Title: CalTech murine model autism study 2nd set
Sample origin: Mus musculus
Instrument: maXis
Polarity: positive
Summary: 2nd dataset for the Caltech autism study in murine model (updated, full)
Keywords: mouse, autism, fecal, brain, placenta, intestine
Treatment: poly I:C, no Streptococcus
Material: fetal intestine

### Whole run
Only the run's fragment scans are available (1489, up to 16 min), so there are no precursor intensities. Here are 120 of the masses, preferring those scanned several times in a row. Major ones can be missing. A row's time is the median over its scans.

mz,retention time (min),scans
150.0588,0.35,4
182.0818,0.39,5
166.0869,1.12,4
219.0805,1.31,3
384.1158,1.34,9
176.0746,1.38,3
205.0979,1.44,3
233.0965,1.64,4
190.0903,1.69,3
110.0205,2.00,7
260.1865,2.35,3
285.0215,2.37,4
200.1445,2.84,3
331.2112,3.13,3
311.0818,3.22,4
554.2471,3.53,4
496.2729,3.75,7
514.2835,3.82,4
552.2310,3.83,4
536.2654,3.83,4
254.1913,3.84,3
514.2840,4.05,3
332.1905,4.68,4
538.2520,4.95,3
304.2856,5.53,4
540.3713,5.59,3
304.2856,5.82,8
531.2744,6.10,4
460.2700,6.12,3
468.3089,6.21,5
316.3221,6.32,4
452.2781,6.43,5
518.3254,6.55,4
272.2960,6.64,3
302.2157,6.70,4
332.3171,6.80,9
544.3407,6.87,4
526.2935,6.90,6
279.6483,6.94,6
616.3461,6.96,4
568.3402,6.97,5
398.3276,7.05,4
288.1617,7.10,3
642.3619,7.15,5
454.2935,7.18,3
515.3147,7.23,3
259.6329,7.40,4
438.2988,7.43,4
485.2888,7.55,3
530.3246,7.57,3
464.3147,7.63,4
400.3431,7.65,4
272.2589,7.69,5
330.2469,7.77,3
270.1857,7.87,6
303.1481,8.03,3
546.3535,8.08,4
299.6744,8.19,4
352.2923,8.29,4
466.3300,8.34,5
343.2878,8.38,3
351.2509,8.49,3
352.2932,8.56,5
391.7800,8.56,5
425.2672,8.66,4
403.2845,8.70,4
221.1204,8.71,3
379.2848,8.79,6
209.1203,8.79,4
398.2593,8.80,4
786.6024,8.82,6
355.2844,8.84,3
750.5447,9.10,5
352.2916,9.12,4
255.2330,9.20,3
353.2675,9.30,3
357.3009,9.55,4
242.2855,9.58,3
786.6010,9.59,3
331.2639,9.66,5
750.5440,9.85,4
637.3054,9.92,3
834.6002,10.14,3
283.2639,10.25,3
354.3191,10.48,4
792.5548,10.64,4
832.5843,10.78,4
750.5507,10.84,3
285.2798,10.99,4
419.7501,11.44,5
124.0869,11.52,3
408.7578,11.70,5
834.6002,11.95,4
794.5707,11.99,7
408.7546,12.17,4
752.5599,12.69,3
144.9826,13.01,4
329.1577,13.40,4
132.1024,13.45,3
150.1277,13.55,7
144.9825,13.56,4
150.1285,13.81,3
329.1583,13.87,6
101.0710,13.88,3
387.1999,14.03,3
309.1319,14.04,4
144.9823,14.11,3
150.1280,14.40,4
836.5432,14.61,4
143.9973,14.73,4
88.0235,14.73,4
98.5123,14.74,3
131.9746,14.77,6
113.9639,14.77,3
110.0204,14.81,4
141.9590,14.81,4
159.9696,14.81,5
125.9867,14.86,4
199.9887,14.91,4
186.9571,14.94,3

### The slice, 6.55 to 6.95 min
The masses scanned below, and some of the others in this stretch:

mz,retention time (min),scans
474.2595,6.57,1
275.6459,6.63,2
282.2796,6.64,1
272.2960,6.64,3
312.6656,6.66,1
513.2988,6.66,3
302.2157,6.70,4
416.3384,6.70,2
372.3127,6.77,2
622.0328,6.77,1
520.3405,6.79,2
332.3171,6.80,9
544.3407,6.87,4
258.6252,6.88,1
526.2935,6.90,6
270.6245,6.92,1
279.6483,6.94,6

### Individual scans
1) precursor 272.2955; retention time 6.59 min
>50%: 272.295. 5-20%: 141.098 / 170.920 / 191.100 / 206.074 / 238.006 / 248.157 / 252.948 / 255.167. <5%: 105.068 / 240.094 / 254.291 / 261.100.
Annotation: Ion formula probably C17H38NO+. Possibly formed in the source.

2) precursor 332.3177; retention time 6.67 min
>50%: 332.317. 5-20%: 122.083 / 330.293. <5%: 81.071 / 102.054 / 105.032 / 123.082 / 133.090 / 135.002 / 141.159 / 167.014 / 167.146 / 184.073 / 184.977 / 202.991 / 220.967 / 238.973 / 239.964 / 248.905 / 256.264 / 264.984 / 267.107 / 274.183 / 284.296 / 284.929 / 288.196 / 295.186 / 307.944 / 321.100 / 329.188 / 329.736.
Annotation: Ion formula probably C19H42NO3+. A better scan would help confirm this.

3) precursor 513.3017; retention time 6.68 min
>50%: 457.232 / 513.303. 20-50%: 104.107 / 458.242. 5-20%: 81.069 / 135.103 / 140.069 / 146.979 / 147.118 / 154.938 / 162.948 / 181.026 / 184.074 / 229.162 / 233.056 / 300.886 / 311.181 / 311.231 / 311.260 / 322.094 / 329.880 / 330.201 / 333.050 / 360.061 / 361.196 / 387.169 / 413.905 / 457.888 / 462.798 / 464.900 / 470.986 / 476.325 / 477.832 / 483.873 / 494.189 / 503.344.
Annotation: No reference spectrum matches. No formula scored well. Fragments with one fitting formula: 147.118 C11H15+, 104.107 C5H14NO+.

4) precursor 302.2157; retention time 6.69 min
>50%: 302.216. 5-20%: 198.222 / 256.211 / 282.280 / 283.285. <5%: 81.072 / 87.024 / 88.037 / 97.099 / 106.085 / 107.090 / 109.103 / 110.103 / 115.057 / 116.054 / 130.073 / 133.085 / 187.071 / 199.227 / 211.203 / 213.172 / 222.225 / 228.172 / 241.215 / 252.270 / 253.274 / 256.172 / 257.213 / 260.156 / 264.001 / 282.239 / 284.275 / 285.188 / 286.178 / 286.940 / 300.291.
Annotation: Ion formula probably C16H32NO2S+. A better scan would help confirm this.

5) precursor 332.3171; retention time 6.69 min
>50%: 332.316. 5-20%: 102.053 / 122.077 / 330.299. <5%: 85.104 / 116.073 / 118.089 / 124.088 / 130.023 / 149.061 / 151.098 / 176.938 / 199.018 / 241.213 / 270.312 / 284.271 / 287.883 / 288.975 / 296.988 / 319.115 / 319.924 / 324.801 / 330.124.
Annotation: Ion formula probably C19H42NO3+. A better scan would help confirm this.

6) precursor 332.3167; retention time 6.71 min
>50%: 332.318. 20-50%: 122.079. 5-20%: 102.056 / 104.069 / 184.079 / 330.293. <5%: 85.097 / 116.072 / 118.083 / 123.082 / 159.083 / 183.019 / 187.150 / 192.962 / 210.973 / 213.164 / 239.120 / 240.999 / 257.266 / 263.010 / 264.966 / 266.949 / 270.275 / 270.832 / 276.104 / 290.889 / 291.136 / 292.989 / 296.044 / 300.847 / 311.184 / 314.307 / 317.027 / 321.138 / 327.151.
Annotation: Ion formula probably C19H42NO3+. A better scan would help confirm this.

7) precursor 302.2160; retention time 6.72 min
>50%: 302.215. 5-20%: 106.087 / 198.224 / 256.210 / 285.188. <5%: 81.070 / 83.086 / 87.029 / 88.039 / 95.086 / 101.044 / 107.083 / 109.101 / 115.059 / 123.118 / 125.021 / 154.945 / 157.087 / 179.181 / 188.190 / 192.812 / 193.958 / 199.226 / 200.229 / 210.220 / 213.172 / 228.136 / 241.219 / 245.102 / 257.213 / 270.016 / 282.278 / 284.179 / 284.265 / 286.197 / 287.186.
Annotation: Ion formula probably C16H32NO2S+. A better scan would help confirm this.

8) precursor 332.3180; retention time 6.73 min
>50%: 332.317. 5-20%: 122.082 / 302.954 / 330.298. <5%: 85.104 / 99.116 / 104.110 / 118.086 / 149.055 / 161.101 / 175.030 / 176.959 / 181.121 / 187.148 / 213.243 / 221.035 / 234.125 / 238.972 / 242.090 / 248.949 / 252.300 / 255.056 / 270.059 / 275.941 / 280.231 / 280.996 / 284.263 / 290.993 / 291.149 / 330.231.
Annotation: Ion formula probably C19H42NO3+. A better scan would help confirm this.

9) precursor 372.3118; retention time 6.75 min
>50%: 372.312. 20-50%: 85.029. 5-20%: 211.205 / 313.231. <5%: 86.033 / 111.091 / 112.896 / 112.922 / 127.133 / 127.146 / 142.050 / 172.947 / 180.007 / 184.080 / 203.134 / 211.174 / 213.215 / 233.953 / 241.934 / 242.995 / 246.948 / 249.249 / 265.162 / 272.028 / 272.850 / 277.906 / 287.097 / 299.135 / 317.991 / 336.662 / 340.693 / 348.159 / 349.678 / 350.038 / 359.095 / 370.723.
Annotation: Composition C21H42NO4+; not identified further. (p = 0.98). Class: Fatty Acyls.
Peaks:
  85.029 C4H5O2+
  142.050 C6H8NO3+
  211.205 C14H27O+
  372.312 C21H42NO4+ (precursor)

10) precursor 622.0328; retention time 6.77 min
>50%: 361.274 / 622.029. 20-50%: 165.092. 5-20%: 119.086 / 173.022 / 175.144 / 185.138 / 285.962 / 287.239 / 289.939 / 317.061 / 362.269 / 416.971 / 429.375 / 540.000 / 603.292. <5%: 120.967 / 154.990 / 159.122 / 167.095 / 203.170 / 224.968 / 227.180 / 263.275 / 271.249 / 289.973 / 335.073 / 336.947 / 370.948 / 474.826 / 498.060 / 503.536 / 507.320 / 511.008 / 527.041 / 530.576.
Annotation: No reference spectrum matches. No formula scored well. Fragments with one fitting formula: 165.092 C10H13O2+, 119.086 C9H11+.

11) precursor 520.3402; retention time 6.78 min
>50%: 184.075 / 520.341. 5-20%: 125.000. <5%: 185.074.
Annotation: lysophosphatidylcholine; LPC 18:2; C26H50NO7P; [M+H]+.
Peaks:
  125.000 C2H6O4P+
  184.075 C5H15NO4P+
  520.341 C26H51NO7P+ (precursor)

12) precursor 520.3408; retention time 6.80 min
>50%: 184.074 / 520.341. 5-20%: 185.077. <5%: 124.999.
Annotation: Probably LPC 18:2, C26H50NO7P, as [M+H]+. (p = 0.84).
Peaks:
  124.999 C2H6O4P+
  184.074 C5H15NO4P+
  520.341 C26H51NO7P+ (precursor)

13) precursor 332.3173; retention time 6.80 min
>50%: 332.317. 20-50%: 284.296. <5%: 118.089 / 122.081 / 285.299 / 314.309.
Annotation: Ion formula probably C19H42NO3+. A better scan would help confirm this. (p = 0.89).
Peaks:
  122.081 C4H12NO3+
  284.296 C18H38NO+ (loss of CH4O2)
  332.317 C19H42NO3+ (precursor)

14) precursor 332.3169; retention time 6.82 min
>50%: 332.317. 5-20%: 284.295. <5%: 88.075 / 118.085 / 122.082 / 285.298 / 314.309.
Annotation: Composition C19H42NO3+; not identified further. A better scan would help confirm this. (p = 0.91).
Peaks:
  122.082 C4H12NO3+
  284.295 C18H38NO+ (loss of CH4O2)
  332.317 C19H42NO3+ (precursor)

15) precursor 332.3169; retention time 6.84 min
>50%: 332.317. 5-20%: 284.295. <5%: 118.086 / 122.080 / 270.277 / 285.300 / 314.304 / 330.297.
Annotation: Composition C19H42NO3+; not identified further. A better scan would help confirm this. (p = 0.91).
Peaks:
  118.086 C5H12NO2+
  284.295 C18H38NO+ (loss of CH4O2)
  332.317 C19H42NO3+ (precursor)

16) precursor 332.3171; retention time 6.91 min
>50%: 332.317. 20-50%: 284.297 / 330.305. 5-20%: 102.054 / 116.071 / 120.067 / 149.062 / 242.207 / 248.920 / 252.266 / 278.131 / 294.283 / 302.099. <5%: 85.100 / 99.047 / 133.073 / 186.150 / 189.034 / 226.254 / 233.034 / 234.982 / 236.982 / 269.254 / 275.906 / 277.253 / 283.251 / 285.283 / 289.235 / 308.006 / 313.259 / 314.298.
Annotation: Ion formula probably C19H42NO3+. A better scan would help confirm this.

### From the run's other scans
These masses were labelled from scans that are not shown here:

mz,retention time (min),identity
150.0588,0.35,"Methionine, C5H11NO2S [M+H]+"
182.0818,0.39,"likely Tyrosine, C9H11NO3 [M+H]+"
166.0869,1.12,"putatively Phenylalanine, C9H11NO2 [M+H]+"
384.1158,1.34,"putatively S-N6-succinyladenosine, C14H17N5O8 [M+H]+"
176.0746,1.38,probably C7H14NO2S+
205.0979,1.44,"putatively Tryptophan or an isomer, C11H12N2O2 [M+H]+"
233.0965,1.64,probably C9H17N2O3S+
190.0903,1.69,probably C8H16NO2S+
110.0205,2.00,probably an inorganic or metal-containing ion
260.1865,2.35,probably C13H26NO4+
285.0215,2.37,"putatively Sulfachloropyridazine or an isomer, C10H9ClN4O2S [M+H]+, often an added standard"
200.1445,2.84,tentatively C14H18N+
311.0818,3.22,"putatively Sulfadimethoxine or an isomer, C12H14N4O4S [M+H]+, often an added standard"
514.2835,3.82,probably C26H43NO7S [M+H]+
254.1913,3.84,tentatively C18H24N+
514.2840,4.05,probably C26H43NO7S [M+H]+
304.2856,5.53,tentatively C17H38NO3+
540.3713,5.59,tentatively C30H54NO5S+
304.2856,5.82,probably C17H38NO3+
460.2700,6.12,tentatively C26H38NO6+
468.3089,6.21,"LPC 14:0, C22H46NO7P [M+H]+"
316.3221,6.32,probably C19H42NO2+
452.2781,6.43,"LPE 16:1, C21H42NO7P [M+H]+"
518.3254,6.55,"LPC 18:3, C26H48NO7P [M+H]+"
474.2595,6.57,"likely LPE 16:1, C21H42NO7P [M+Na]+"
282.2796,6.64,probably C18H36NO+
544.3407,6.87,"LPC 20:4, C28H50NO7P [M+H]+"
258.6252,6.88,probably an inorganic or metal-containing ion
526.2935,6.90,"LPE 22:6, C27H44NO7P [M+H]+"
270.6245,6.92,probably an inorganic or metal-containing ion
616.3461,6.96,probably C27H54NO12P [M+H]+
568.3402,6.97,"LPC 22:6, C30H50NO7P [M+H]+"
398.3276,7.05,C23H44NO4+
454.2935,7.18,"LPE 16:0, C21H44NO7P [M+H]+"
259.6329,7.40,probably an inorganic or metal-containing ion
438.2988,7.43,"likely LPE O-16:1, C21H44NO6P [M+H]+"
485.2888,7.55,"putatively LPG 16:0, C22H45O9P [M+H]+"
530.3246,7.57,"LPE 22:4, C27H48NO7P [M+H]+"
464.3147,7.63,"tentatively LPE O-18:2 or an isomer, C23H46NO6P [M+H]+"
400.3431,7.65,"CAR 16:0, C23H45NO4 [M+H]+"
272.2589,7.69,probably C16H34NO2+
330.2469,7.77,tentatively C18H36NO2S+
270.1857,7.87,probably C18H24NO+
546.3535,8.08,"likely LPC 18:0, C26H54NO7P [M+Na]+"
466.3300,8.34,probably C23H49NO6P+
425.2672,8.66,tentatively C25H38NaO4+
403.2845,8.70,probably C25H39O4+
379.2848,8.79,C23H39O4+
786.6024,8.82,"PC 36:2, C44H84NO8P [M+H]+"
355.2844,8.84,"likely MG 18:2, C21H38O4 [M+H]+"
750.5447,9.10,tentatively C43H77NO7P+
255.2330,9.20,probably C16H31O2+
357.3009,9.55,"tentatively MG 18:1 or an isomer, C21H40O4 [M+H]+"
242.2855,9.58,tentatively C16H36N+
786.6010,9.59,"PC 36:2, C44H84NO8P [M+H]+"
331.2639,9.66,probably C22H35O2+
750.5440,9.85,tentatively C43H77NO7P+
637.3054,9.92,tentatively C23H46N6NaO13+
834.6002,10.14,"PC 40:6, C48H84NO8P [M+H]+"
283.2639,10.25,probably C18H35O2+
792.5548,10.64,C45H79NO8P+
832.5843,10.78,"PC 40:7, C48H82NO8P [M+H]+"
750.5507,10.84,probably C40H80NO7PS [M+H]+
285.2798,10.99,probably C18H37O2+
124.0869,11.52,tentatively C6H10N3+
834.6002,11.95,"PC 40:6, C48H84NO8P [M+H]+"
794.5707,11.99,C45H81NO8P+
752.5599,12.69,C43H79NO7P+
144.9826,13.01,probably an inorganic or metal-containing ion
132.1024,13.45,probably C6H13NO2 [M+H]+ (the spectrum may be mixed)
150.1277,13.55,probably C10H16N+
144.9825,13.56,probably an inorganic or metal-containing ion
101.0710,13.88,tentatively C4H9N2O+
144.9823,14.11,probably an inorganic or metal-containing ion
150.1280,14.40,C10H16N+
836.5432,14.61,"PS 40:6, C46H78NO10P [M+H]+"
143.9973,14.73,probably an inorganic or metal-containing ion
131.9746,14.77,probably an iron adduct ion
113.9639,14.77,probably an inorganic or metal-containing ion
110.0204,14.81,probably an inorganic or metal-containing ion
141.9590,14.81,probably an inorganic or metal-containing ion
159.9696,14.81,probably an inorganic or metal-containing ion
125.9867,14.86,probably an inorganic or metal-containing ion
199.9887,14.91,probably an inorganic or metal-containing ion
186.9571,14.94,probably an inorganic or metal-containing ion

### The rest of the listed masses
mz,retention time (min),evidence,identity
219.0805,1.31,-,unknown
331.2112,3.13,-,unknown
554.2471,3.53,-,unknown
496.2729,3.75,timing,probably [M+H-H2O]+ of the molecule that gives 514.2835 (C26H43NO7S)
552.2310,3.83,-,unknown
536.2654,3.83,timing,probably [M+Na]+ of the molecule that gives 514.2835 (C26H43NO7S)
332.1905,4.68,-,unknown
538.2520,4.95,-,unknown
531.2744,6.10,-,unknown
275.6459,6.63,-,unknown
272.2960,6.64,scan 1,tentatively C17H38NO+
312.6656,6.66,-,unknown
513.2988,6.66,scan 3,unknown
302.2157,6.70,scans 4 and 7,tentatively C16H32NO2S+
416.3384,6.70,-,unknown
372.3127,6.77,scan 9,C21H42NO4+
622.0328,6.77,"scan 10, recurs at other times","unknown (perhaps background, or a peak's tail)"
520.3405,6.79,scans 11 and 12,"LPC 18:2, C26H50NO7P [M+H]+"
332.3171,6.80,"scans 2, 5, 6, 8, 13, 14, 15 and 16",tentatively C19H42NO3+
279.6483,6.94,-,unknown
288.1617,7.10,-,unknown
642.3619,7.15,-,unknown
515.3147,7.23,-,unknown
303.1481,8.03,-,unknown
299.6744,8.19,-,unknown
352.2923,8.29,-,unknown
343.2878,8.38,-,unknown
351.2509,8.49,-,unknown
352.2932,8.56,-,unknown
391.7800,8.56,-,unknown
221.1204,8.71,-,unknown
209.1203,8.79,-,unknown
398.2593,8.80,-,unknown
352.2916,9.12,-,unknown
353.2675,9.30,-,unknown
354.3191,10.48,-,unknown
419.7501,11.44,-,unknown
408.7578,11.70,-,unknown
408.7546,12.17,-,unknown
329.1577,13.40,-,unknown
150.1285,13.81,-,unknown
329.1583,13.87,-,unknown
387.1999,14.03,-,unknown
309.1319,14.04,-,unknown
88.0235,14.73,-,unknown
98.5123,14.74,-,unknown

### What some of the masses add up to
- At 3.82 min, 3 masses probably come from one molecule, C26H43NO7S: 514.2835 [M+H]+, 536.2654 [M+Na]+ and 496.2729 [M+H-H2O]+.